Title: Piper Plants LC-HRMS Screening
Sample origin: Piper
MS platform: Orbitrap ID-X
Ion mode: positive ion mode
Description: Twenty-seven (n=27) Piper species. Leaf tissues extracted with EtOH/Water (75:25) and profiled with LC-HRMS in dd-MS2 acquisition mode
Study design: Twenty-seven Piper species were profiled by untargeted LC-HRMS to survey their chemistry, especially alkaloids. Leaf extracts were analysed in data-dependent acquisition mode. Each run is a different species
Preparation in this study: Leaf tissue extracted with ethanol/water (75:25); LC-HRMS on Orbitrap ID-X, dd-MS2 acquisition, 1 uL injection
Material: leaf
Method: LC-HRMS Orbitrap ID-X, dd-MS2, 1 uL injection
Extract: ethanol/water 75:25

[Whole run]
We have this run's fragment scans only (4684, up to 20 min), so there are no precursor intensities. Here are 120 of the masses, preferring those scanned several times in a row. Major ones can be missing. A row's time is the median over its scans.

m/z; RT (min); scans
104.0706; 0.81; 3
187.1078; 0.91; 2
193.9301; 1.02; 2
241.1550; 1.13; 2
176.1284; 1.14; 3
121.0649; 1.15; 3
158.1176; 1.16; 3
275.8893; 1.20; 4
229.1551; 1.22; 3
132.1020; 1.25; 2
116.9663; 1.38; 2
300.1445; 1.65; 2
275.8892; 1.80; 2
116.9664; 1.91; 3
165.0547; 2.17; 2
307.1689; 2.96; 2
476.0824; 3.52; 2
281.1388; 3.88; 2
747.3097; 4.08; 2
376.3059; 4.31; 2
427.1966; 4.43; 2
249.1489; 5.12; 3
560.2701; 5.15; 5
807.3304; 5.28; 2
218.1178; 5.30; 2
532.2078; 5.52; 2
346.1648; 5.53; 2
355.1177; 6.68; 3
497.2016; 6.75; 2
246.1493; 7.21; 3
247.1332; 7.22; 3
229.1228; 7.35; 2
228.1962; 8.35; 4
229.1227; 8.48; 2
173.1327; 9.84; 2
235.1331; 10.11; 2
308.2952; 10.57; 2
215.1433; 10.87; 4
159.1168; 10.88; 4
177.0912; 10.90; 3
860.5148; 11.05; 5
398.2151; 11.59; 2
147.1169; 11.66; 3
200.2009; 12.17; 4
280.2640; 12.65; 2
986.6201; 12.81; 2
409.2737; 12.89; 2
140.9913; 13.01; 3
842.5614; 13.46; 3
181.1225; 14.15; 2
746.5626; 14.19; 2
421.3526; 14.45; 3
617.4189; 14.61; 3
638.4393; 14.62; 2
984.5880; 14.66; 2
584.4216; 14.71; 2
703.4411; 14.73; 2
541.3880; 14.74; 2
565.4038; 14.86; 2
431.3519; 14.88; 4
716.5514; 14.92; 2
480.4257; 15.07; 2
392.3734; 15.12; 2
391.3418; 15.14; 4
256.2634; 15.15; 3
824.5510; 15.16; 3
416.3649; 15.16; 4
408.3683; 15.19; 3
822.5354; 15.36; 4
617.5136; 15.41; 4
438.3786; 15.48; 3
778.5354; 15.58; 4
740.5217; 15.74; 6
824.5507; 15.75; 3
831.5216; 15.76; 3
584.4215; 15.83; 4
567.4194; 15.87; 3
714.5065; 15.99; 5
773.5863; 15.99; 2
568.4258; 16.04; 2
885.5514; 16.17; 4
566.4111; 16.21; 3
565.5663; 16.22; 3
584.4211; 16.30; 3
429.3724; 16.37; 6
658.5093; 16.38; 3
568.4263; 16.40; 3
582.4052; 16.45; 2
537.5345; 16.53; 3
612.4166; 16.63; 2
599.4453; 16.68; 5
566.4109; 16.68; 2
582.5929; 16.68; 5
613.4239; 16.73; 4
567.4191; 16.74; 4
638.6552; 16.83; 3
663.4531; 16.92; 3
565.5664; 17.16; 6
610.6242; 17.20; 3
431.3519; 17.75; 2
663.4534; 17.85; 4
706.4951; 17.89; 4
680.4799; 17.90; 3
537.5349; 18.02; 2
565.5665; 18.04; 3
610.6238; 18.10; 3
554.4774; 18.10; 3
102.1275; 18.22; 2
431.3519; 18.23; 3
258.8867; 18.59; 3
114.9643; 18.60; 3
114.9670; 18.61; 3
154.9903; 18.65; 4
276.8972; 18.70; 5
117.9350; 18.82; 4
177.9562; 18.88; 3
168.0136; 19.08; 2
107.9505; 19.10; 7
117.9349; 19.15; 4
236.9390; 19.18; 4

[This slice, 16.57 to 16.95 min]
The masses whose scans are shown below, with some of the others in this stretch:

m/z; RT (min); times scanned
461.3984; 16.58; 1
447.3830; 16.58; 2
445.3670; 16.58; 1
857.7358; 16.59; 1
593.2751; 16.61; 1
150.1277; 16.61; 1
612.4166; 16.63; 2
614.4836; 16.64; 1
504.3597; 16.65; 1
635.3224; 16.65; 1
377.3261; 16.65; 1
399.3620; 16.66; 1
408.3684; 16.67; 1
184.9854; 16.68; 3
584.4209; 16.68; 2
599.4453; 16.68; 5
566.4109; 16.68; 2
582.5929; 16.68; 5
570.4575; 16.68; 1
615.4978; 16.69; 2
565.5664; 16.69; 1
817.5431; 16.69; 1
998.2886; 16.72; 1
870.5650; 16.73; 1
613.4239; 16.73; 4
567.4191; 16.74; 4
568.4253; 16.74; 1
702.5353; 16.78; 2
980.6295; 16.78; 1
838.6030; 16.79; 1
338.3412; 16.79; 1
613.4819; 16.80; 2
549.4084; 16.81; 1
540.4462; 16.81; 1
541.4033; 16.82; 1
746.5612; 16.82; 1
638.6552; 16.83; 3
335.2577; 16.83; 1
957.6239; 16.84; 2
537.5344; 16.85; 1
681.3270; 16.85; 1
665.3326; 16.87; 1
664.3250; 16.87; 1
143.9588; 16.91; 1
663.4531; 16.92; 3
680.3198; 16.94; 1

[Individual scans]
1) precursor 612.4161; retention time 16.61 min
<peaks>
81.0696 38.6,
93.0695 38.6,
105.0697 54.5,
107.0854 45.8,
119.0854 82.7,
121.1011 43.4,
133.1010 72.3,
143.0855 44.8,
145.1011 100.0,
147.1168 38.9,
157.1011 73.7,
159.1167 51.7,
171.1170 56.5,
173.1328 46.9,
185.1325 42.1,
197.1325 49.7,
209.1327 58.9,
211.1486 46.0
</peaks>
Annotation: Fragments with one fitting formula: 173.1328 C13H17+, 171.1170 C13H15+, 159.1167 C12H15+, 157.1011 C12H13+, 147.1168 C11H15+, 145.1011 C11H13+, 143.0855 C11H11+, 133.1010 C10H13+, 121.1011 C9H13+, 119.0854 C9H11+, 107.0854 C8H11+, 105.0697 C8H9+, 93.0695 C7H9+, 81.0696 C6H9+. Ranked ion formulas (unconfirmed): C39H54N3O3+ 0.26.

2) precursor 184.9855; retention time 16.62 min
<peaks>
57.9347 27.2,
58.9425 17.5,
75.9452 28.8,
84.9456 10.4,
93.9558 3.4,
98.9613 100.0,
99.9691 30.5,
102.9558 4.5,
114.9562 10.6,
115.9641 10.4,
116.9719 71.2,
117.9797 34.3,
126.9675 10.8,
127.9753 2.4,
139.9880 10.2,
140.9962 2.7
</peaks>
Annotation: Likely inorganic or metal-containing ion. (p = 0.80)

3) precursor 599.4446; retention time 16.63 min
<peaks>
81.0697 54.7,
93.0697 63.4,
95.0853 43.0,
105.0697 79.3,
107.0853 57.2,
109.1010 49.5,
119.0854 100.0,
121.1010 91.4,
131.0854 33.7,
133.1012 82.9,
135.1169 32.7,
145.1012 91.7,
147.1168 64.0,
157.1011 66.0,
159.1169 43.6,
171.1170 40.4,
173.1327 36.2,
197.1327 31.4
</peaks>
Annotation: Fragments with one fitting formula: 173.1327 C13H17+, 171.1170 C13H15+, 159.1169 C12H15+, 157.1011 C12H13+, 147.1168 C11H15+, 145.1012 C11H13+, 135.1169 C10H15+, 133.1012 C10H13+, 131.0854 C10H11+, 121.1010 C9H13+, 119.0854 C9H11+, 109.1010 C8H13+, 107.0853 C8H11+, 105.0697 C8H9+, 95.0853 C7H11+, 93.0697 C7H9+, 81.0697 C6H9+. Ranked ion formulas (unconfirmed): C34H64O6P+ 0.27; C41H59O3+ 0.23.

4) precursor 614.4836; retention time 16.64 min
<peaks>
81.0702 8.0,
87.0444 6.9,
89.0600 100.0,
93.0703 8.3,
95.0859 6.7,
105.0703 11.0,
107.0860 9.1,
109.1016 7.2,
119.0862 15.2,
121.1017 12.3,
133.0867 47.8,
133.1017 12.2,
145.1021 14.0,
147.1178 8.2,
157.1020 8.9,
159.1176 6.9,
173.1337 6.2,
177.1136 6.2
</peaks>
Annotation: Likely formula C31H64O10 ([M+NH4]+, ion C31H68NO10+). (p = 0.75).
Ranked candidates for C31H64O10 [M+NH4]+:
CCCCCCCCCCCCCOCCOCCOCCOCCOCCOCCOCCOCCOCCO 21%
other 79%
Fragment ions:
81.0702 C6H9+
87.0444 C4H7O2+
89.0600 C4H9O2+
93.0703 C7H9+
95.0859 C7H11+
105.0703 C8H9+
107.0860 C8H11+
109.1016 C8H13+
119.0862 C9H11+
121.1017 C9H13+
133.1017 C10H13+

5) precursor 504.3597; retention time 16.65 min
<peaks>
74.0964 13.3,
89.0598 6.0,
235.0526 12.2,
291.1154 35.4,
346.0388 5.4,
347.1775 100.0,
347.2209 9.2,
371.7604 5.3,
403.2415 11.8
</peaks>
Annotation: Fragments with one fitting formula: 89.0598 C4H9O2+, 74.0964 C4H12N+.

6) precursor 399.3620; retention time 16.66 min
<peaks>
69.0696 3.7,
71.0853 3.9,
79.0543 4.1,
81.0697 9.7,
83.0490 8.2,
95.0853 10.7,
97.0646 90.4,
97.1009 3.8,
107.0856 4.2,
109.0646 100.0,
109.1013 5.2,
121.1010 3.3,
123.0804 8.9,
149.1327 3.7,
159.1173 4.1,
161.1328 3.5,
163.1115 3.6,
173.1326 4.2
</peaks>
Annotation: Tentatively campest-4-en-3-one, CC(C)C(C)CCC(C)C1CCC2C3CCC4=CC(=O)CCC4(C)C3CCC12C (C28H46O, [M+H]+). (p = 0.69).
Ranked candidates for C28H46O [M+H]+:
campest-4-en-3-one, CC(C)C(C)CCC(C)C1CCC2C3CCC4=CC(=O)CCC4(C)C3CCC12C 69%
CCC(C)CCCC(C)C1CCC2C3CCC4=CC(=O)CCC4(C)C3CCC12C 3%
other 28%
Fragment ions:
79.0543 C6H7+
81.0697 C6H9+
83.0490 C5H7O+
95.0853 C7H11+
97.0646 C6H9O+
107.0856 C8H11+
109.0646 C7H9O+
109.1013 C8H13+
123.0804 C8H11O+
159.1173 C12H15+
173.1326 C13H17+

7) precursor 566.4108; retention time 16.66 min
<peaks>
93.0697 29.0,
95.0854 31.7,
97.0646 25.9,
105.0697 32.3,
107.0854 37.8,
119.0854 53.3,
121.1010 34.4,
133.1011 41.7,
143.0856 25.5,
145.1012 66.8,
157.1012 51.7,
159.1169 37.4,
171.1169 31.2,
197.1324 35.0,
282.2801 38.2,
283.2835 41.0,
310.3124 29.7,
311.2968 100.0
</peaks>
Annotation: Fragments with one fitting formula: 171.1169 C13H15+, 159.1169 C12H15+, 157.1012 C12H13+, 145.1012 C11H13+, 143.0856 C11H11+, 133.1011 C10H13+, 121.1010 C9H13+, 119.0854 C9H11+, 107.0854 C8H11+, 105.0697 C8H9+, 97.0646 C6H9O+, 95.0854 C7H11+, 93.0697 C7H9+.

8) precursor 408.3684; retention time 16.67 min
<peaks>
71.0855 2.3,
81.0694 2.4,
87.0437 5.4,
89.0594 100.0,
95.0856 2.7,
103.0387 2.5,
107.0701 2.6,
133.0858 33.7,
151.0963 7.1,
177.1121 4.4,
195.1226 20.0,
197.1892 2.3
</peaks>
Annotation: Tentatively 2-[2-[2-(2-tetradecoxyethoxy)ethoxy]ethoxy]ethanol, CCCCCCCCCCCCCCOCCOCCOCCOCCO or a related isomer (C22H46O5, [M+NH4]+). (p = 0.65). Class: Organooxygen compounds.
Fragment ions:
87.0437 C4H7O2+
151.0963 C6H15O4+
195.1226 C8H19O5+

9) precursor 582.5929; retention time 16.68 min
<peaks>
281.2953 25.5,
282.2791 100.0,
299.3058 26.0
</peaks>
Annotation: Ion formula probably C36H76N3O2+. (p = 0.51).
Ranked candidates for C36H72N2O2 [M+NH4]+:
N-[2-(hexadecanoylamino)ethyl]octadecanamide, CCCCCCCCCCCCCCCCCC(=O)NCCNC(=O)CCCCCCCCCCCCCCC 43%
other 57%
Fragment ions:
281.2953 C18H37N2+
282.2791 C18H36NO+
299.3058 C18H39N2O+

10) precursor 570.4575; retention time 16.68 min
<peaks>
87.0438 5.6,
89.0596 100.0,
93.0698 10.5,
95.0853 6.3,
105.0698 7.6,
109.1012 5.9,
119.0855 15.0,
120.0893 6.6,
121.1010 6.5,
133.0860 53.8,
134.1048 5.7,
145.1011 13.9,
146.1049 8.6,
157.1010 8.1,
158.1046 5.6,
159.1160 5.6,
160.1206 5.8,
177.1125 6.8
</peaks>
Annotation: Likely formula C29H60O9 ([M+NH4]+, ion C29H64NO9+). A better scan would help confirm this. (p = 0.77).
Ranked candidates for C29H60O9 [M+NH4]+:
CCCCCCCCCCCC(C)OCCOCCOCCOCCOCCOCCOCCOCCO 19%
CCCCCCCCCCCCCOCCOCCOCCOCCOCCOCCOCCOCCO 10%
CCCCCCCCCCC(CC)OCCOCCOCCOCCOCCOCCOCCOCCO (in silico) 3%
other 68%
Fragment ions:
87.0438 C4H7O2+
89.0596 C4H9O2+
93.0698 C7H9+
95.0853 C7H11+
105.0698 C8H9+
109.1012 C8H13+
119.0855 C9H11+
121.1010 C9H13+
133.0860 C6H13O3+
145.1011 C11H13+
157.1010 C12H13+
159.1160 C12H15+
177.1125 C8H17O4+

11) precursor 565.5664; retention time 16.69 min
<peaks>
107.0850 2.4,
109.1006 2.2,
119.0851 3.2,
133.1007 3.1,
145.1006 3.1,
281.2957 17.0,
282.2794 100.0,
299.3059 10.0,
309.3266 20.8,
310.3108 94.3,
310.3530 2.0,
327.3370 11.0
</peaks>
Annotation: Likely N-[2-(hexadecanoylamino)ethyl]octadecanamide, CCCCCCCCCCCCCCCCCC(=O)NCCNC(=O)CCCCCCCCCCCCCCC or a close isomer (C36H72N2O2, [M+H]+). (p = 0.72).
Fragment ions:
281.2957 C18H37N2+
282.2794 C18H36NO+
299.3059 C18H39N2O+
309.3266 C20H41N2+
310.3108 C20H40NO+
327.3370 C20H43N2O+

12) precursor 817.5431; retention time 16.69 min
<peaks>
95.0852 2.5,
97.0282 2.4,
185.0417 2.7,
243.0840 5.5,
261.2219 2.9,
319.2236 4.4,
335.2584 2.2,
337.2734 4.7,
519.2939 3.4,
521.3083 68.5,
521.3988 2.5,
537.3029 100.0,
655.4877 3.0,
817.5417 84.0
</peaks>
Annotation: Ion formula probably C45H78NaO11+. (p = 0.65).
Fragment ions:
243.0840 C9H16NaO6+
319.2236 C18H32NaO3+
337.2734 C21H37O3+
817.5417 C45H78NaO11+ precursor

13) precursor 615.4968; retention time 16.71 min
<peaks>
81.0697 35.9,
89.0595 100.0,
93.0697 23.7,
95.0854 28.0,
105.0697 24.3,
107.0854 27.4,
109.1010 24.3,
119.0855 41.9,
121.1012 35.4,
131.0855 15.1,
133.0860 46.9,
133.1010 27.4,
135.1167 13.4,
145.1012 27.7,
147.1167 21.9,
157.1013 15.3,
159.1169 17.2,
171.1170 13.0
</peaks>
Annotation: Ion formula probably C39H67O5+.
Fragment ions:
81.0697 C6H9+
93.0697 C7H9+
95.0854 C7H11+
105.0697 C8H9+
107.0854 C8H11+
109.1010 C8H13+
119.0855 C9H11+
121.1012 C9H13+
131.0855 C10H11+
133.1010 C10H13+
135.1167 C10H15+
145.1012 C11H13+
147.1167 C11H15+
157.1013 C12H13+
159.1169 C12H15+
171.1170 C13H15+

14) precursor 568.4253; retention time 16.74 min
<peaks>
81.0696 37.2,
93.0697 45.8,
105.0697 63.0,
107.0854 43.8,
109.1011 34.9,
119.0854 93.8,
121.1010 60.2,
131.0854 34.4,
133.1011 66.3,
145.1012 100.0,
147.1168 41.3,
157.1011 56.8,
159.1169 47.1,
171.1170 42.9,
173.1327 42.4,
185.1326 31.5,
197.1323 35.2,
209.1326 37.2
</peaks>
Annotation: Ion formula probably C40H55O2+. What was isolated is the M+1 isotope of that ion. (p = 0.77)

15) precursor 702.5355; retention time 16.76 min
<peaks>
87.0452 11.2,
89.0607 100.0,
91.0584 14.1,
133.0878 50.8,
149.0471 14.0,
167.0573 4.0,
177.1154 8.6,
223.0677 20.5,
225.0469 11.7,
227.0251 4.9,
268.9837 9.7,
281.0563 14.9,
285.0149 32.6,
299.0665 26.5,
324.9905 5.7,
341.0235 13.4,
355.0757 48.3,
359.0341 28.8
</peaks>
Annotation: Likely siloxane background ion. A better scan would help confirm this. (p = 0.93)

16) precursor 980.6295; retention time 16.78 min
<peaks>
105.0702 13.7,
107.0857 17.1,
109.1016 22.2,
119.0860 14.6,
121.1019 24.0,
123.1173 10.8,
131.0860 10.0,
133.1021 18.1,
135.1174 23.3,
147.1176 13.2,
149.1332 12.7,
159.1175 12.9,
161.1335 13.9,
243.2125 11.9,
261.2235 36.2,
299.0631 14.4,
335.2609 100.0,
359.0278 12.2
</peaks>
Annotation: Fragments with one fitting formula: 109.1016 C8H13+, 107.0857 C8H11+, 105.0702 C8H9+.

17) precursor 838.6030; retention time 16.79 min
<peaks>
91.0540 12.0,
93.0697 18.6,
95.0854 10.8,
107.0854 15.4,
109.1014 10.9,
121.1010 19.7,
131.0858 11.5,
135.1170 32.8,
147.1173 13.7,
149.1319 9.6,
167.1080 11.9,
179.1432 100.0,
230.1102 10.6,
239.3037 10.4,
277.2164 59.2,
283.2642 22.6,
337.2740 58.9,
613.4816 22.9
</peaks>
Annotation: Fragments with one fitting formula: 149.1319 C11H17+, 135.1170 C10H15+, 131.0858 C10H11+, 121.1010 C9H13+, 109.1014 C8H13+, 107.0854 C8H11+, 95.0854 C7H11+, 93.0697 C7H9+, 91.0540 C7H7+.

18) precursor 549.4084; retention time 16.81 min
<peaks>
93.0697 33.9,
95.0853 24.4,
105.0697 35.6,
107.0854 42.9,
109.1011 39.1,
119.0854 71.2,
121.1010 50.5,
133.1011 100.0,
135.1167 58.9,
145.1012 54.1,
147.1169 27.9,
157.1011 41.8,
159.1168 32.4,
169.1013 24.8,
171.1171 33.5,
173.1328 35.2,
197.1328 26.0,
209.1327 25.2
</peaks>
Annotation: Ion formula probably C40H53O+. (p = 0.66).
Fragment ions:
93.0697 C7H9+
95.0853 C7H11+
105.0697 C8H9+
107.0854 C8H11+
109.1011 C8H13+
119.0854 C9H11+
121.1010 C9H13+
133.1011 C10H13+
135.1167 C10H15+
145.1012 C11H13+
147.1169 C11H15+
157.1011 C12H13+
159.1168 C12H15+
169.1013 C13H13+
171.1171 C13H15+
173.1328 C13H17+
197.1328 C15H17+
209.1327 C16H17+

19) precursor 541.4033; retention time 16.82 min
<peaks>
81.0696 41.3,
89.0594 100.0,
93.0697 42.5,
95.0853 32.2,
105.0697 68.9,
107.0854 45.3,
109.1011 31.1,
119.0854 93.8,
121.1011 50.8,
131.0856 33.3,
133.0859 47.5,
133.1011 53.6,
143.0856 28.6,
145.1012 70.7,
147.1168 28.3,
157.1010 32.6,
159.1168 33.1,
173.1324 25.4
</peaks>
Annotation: Ion formula probably C38H53O2+. (p = 0.59).
Ranked candidates for C38H52O2 [M+H]+:
CC(C=CC=C(C)C=CC1=C(C)CC(O)CC1(C)C)=CC=CC=C(C)C=CC=C(C)C=CC1CCC(O)C=C1C 15%
CC(C=CC=C(C)C=CC1=C(C)CC(O)CC1C)=CC=CC=C(C)C=CC=C(C)C=CC1=C(C)CC(O)CC1C 11%
CC(C=CC=C(C)C=CC1=CCC(O)CC1(C)C)=CC=CC=C(C)C=CC=C(C)C=CC1C=CC(O)CC1(C)C 5%
CC(C=CC=C(C)C=CC1=C(C)CC(O)C1(C)C)=CC=CC=C(C)C=CC=C(C)C=CC1=C(C)CC(O)C1(C)C 3%
other 66%
Fragment ions:
81.0696 C6H9+
93.0697 C7H9+
95.0853 C7H11+
105.0697 C8H9+
107.0854 C8H11+
109.1011 C8H13+
119.0854 C9H11+
121.1011 C9H13+
131.0856 C10H11+
133.1011 C10H13+
143.0856 C11H11+
145.1012 C11H13+
147.1168 C11H15+
157.1010 C12H13+
159.1168 C12H15+
173.1324 C13H17+

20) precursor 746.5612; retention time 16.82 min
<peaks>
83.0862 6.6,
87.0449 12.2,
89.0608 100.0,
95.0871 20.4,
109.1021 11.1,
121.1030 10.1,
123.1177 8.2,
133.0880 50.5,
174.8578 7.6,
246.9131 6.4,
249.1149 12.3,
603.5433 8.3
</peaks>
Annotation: Ion formula probably C37H80NO13+. A better scan would help confirm this.

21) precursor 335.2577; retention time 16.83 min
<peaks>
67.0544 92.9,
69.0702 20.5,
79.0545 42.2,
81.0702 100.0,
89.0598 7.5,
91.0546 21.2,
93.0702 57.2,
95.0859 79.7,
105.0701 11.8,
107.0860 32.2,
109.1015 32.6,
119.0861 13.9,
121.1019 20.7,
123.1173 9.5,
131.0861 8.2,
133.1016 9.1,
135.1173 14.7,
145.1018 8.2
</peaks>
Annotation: A weak lead: MG 18:3, C21H36O4, [M+H-H2O]+. (p = 0.68).
Fragment ions:
67.0544 C5H7+
69.0702 C5H9+
79.0545 C6H7+
81.0702 C6H9+
91.0546 C7H7+
93.0702 C7H9+
95.0859 C7H11+
105.0701 C8H9+
107.0860 C8H11+
109.1015 C8H13+
119.0861 C9H11+
121.1019 C9H13+
123.1173 C9H15+
131.0861 C10H11+
133.1016 C10H13+
135.1173 C10H15+
145.1018 C11H13+

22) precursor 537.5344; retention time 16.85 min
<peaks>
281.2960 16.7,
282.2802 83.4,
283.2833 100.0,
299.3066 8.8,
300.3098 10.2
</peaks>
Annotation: Ion formula probably C34H69N2O2+. A better scan would help confirm this. Much of the strong signal is not assigned to this ion.

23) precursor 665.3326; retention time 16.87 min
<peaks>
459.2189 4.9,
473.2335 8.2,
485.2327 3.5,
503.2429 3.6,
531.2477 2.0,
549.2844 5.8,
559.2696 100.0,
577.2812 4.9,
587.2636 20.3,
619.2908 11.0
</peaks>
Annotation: Likely formula C39H44N4O6 ([M+H]+, ion C39H45N4O6+). (p = 0.84). Class: Tetrapyrroles and derivatives.
Fragment ions:
473.2335 C31H29N4O+
549.2844 C34H37N4O3+
559.2696 C35H35N4O3+
577.2812 C35H37N4O4+ loss of C4H8O2
587.2636 C36H35N4O4+
619.2908 C37H39N4O5+ loss of C2H6O

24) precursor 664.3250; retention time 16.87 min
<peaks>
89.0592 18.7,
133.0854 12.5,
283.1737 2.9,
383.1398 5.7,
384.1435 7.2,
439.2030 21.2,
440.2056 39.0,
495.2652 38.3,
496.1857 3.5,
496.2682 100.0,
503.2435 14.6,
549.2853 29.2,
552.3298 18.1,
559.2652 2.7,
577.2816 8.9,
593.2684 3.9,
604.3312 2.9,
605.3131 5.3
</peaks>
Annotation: Fragments with one fitting formula: 133.0854 C6H13O3+, 89.0592 C4H9O2+.

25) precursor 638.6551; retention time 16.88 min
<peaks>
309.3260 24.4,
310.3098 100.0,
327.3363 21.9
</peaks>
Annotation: Ranked ion formulas (unconfirmed): C40H84N3O2+ 0.23.

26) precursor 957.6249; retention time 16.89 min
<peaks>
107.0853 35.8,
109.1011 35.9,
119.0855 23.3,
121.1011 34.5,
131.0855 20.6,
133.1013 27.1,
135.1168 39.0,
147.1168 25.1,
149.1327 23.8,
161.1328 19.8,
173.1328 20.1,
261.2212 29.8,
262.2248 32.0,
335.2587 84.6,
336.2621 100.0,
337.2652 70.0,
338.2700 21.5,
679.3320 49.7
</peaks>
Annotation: Fragments with one fitting formula: 173.1328 C13H17+, 161.1328 C12H17+, 149.1327 C11H17+, 147.1168 C11H15+, 135.1168 C10H15+, 133.1013 C10H13+, 131.0855 C10H11+, 121.1011 C9H13+, 119.0855 C9H11+, 109.1011 C8H13+, 107.0853 C8H11+.

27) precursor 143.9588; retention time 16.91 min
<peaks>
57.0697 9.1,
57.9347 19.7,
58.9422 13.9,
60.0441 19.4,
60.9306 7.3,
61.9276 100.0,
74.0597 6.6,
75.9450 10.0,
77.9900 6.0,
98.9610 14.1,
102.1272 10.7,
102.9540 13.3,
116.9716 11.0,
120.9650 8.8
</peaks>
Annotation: Likely inorganic or metal-containing ion. (p = 0.80)

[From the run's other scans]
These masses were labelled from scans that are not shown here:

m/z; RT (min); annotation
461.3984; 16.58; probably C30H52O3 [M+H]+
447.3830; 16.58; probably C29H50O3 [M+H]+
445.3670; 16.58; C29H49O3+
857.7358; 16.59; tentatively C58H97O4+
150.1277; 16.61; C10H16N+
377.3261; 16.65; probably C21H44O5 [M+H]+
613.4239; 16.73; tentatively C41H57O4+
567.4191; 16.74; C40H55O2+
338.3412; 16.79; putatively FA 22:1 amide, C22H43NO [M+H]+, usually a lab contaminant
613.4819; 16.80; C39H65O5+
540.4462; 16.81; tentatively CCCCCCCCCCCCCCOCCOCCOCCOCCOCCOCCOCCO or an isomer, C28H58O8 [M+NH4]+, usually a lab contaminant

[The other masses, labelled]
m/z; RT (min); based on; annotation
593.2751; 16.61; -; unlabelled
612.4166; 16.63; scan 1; unlabelled
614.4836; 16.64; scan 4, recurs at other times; probably C31H64O10 [M+NH4]+ (perhaps background, or a peak's tail)
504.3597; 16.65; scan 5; unlabelled
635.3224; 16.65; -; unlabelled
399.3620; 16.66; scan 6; tentatively campest-4-en-3-one, C28H46O [M+H]+
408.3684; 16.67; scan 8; tentatively 2-[2-[2-(2-tetradecoxyethoxy)ethoxy]ethoxy]ethanol or an isomer, C22H46O5 [M+NH4]+, usually a lab contaminant
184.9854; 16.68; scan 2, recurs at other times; probably an inorganic or metal-containing ion (perhaps background, or a peak's tail)
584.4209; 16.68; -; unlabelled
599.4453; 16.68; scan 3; unlabelled
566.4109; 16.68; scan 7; unlabelled
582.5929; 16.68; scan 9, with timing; probably [M+NH4]+ of the molecule that gives 565.5664 (likely N-[2-(hexadecanoylamino)ethyl]octadecanamide or an isomer), usually a lab contaminant
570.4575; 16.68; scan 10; probably C29H60O9 [M+NH4]+
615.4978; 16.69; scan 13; tentatively C39H67O5+
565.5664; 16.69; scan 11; likely N-[2-(hexadecanoylamino)ethyl]octadecanamide or an isomer, C36H72N2O2 [M+H]+, usually a lab contaminant
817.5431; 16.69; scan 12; tentatively C45H78NaO11+
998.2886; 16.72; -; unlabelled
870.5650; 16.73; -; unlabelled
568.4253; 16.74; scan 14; perhaps an isotope peak of C40H55O2+
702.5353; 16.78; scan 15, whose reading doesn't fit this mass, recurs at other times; unlabelled (perhaps background, or a peak's tail)
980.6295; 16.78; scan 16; unlabelled
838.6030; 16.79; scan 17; unlabelled
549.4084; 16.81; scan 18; tentatively C40H53O+
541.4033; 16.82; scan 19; tentatively C38H53O2+
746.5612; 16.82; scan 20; tentatively C37H80NO13+
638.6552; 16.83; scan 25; unlabelled
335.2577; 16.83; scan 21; tentatively MG 18:3, C21H36O4 [M+H-H2O]+
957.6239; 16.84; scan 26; unlabelled
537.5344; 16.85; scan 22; tentatively C34H69N2O2+ (the spectrum may be mixed)
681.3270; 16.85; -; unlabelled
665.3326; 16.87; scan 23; probably C39H44N4O6 [M+H]+
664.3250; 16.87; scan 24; unlabelled
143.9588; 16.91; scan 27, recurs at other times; probably an inorganic or metal-containing ion (perhaps background, or a peak's tail)
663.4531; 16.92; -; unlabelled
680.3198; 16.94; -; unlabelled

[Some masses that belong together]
- At 16.69 min, 2 masses probably come from one molecule, likely N-[2-(hexadecanoylamino)ethyl]octadecanamide or an isomer (C36H72N2O2), usually a lab contaminant: 565.5664 [M+H]+ and 582.5929 [M+NH4]+.